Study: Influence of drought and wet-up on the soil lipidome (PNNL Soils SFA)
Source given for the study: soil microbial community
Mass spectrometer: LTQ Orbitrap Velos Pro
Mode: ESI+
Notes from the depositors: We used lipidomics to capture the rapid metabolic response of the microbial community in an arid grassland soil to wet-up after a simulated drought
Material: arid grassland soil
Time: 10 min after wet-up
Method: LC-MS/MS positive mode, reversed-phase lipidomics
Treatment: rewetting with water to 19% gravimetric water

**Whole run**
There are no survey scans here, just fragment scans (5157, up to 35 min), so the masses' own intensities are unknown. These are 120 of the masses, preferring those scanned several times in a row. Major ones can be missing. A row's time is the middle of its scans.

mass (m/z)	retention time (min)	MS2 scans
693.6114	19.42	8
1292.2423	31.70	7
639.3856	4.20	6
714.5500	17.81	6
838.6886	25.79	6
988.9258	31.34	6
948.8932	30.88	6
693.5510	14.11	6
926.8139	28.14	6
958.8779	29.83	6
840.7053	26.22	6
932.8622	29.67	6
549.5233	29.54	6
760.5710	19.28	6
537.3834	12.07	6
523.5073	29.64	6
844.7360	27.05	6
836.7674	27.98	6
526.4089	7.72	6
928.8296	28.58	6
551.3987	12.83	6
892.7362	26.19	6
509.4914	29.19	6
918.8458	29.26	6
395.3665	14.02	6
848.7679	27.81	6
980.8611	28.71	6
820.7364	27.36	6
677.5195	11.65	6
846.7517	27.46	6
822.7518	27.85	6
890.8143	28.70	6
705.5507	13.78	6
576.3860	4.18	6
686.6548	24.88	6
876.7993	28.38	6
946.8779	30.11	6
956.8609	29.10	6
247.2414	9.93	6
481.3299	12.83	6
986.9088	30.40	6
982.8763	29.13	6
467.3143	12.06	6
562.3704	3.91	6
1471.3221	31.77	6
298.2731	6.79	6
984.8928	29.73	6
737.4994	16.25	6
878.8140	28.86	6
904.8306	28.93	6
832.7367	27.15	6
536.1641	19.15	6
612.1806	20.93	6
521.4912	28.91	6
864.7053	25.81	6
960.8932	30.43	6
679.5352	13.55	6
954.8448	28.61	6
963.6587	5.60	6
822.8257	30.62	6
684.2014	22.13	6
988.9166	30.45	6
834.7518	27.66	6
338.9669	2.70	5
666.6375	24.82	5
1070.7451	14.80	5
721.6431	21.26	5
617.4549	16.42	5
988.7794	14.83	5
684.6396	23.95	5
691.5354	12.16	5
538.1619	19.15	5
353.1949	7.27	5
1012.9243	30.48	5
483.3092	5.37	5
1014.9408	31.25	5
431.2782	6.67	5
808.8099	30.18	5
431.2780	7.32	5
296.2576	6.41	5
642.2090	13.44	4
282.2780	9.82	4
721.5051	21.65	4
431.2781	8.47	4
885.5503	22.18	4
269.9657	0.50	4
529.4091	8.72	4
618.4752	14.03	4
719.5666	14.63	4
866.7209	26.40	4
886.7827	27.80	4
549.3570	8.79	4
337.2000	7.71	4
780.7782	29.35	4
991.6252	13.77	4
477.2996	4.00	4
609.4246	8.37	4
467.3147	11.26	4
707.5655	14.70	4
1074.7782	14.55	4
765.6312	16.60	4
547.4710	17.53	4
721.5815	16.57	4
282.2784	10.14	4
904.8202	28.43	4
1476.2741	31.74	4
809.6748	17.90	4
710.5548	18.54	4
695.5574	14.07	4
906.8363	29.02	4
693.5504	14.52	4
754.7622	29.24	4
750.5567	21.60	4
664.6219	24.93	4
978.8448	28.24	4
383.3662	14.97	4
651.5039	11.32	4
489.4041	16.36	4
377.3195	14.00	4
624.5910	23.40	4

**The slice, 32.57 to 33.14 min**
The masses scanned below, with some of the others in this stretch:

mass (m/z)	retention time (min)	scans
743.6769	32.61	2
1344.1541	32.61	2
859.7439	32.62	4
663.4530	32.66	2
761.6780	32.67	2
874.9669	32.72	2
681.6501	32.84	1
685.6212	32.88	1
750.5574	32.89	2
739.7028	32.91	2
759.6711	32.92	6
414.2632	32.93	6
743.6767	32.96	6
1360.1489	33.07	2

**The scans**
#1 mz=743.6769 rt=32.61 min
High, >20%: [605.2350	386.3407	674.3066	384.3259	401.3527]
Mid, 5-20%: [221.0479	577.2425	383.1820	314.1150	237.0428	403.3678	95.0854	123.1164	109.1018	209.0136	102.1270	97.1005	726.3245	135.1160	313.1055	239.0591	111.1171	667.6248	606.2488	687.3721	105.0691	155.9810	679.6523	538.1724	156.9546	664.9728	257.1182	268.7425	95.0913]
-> Best ion formula, uncertain: C49H88N2NaO+. A better scan would help confirm this.

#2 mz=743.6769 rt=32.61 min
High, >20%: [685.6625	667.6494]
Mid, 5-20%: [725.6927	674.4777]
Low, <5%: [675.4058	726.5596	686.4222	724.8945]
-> Best ion formula, uncertain: C49H88N2NaO+. A better scan would help confirm this. Confidence 0.80.

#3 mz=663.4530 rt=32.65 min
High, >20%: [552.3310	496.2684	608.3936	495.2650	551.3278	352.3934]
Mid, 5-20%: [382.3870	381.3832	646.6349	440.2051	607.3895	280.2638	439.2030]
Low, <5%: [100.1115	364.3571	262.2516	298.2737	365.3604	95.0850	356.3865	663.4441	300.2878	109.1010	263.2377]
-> The ion is C42H64O4P+.

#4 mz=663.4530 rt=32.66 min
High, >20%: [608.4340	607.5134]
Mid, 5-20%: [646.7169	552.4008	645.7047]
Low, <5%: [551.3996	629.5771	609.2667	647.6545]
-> Likely Tris(2,4-di-tert-butylphenyl)phosphate, CC(C)(C)c1ccc(OP(=O)(Oc2ccc(C(C)(C)C)cc2C(C)(C)C)Oc2ccc(C(C)(C)C)cc2C(C)(C)C)c(C(C)(C)C)c1 (C42H63O4P, [M+H]+). Confidence 0.77. Likely class: Organic phosphoric acids and derivatives. A better scan would help confirm this.
Peaks:
- 608.4340 C39H61O3P+•
Chance of each structure for C42H63O4P [M+H]+:
- 77% Tris(2,4-di-tert-butylphenyl)phosphate, CC(C)(C)c1ccc(OP(=O)(Oc2ccc(C(C)(C)C)cc2C(C)(C)C)Oc2ccc(C(C)(C)C)cc2C(C)(C)C)c(C(C)(C)C)c1
- 23% something else

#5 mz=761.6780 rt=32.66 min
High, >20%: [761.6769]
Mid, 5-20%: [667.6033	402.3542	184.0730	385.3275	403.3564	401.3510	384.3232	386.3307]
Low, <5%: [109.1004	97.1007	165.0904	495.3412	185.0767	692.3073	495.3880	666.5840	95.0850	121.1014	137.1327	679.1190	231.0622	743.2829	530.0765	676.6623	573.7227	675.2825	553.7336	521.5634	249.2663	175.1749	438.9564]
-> Small ions: 137.1327 C10H17+, 121.1014 C9H13+, 109.1004 C8H13+, 97.1007 C7H13+, 95.0850 C7H11+. No formula scored well. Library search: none.

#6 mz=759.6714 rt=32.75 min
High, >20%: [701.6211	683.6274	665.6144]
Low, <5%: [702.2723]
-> Formula candidates: C44H92N2O5P+ 0.11. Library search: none.

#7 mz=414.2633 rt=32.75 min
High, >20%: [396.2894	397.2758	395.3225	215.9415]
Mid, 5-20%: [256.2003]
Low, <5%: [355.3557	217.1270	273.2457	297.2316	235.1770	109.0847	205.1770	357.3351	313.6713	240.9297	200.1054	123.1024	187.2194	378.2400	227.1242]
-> The ion is C25H36NO4+. A better scan would help confirm this. Some main peaks are unassigned, so the spectrum may be mixed.

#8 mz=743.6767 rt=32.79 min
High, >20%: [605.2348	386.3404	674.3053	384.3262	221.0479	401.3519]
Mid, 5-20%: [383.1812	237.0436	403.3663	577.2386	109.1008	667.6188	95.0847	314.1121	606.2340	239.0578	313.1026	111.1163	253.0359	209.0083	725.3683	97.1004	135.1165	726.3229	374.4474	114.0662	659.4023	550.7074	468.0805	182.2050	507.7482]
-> Small ions: 135.1165 C10H15+, 111.1163 C8H15+, 109.1008 C8H13+, 97.1004 C7H13+, 95.0847 C7H11+. No formula scored well. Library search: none.

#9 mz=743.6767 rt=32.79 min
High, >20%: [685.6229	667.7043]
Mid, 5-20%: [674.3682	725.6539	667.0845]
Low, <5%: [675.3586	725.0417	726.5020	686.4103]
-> Formula candidates: C44H92N2O4P+ 0.14. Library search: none.

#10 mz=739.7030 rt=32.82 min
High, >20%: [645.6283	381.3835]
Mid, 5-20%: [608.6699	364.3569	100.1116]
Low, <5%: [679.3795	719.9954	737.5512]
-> Formula candidates: C49H91N2O2+ 0.55. If C49H91N2O2+: assigned product ions: 645.6283 C42H81N2O2+, 608.6699 C41H86NO+, 381.3835 C24H49N2O+, 364.3569 C24H46NO+, 100.1116 C6H14N+. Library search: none.

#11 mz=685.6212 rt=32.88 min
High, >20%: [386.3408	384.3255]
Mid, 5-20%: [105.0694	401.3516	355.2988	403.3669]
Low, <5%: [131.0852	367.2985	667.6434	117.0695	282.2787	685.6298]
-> Best ion formula, uncertain: C44H81N2O3+. Confidence 0.67.
Peaks:
- 105.0694 C8H9+
- 355.2988 C25H39O+
- 384.3255 C26H42NO+
- 386.3408 C26H44NO+
- 401.3516 C26H45N2O+
- 403.3669 C26H47N2O+
- 685.6298 C44H81N2O3+ precursor
Chance of each structure for C44H80N2O3 [M+H]+:
- 15% CCCCCCCCCCCCCCCCCC(=O)NCc1cccc(CNC(=O)CCCCCCCCCCC(O)CCCCCC)c1
- 4% CCCCCCCCCCCCCCCCCC(=O)NCc1ccc(CNC(=O)CCCCCCCCCCC(O)CCCCCC)cc1 (in silico)
- 81% something else

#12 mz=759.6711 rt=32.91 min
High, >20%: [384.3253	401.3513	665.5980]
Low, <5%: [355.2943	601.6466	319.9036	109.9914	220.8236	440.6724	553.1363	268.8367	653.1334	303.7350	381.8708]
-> Formula candidates: C44H92N2O5P+ 0.13. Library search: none.

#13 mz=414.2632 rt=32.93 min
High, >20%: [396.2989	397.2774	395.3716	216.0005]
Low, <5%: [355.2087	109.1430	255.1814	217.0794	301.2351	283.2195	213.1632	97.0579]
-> The ion is C25H36NO4+. A better scan would help confirm this. Some main peaks are unassigned, so the spectrum may be mixed.

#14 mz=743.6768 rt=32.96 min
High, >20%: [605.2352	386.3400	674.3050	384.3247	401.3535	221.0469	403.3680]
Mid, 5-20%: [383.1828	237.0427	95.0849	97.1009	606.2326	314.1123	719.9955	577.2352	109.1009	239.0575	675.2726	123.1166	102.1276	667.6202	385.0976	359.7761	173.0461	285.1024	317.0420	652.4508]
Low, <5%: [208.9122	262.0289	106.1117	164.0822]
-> Small ions: 123.1166 C9H15+, 109.1009 C8H13+, 102.1276 C6H16N+, 97.1009 C7H13+, 95.0849 C7H11+. No formula scored well. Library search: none.

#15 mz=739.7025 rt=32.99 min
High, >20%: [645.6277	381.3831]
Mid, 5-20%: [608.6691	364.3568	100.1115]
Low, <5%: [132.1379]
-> Small ions: 100.1115 C6H14N+. Formula candidates: C49H91N2O2+ 0.42. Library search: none.

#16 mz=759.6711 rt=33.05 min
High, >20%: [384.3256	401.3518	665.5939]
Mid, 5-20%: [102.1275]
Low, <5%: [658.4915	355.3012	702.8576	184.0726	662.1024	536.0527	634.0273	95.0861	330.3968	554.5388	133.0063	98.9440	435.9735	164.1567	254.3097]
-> Small ions: 102.1275 C6H16N+. Formula candidates: C44H92N2O5P+ 0.20. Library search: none.

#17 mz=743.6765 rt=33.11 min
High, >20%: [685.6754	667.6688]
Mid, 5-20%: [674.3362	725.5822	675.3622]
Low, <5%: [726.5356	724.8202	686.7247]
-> Best ion formula, uncertain: C49H88N2NaO+. A better scan would help confirm this. Some main peaks are unassigned, so the spectrum may be mixed.

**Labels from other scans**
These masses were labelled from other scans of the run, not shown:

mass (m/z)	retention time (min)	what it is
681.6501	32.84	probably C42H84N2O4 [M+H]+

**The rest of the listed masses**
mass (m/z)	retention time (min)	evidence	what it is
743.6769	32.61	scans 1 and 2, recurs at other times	tentatively C49H88N2NaO+ (perhaps background, or a peak's tail)
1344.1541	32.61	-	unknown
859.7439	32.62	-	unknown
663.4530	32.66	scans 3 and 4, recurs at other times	likely Tris(2,4-di-tert-butylphenyl)phosphate, C42H63O4P [M+H]+, usually a lab contaminant (perhaps background, or a peak's tail)
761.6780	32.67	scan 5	unknown
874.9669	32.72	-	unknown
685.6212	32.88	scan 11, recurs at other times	tentatively C44H81N2O3+ (perhaps background, or a peak's tail)
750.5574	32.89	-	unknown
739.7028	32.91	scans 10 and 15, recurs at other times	unknown (perhaps background, or a peak's tail)
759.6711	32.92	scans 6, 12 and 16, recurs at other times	unknown (perhaps background, or a peak's tail)
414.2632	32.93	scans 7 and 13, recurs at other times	probably C25H36NO4+ (the spectrum may be mixed) (perhaps background, or a peak's tail)
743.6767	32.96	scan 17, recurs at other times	tentatively C49H88N2NaO+ (the spectrum may be mixed) (perhaps background, or a peak's tail)
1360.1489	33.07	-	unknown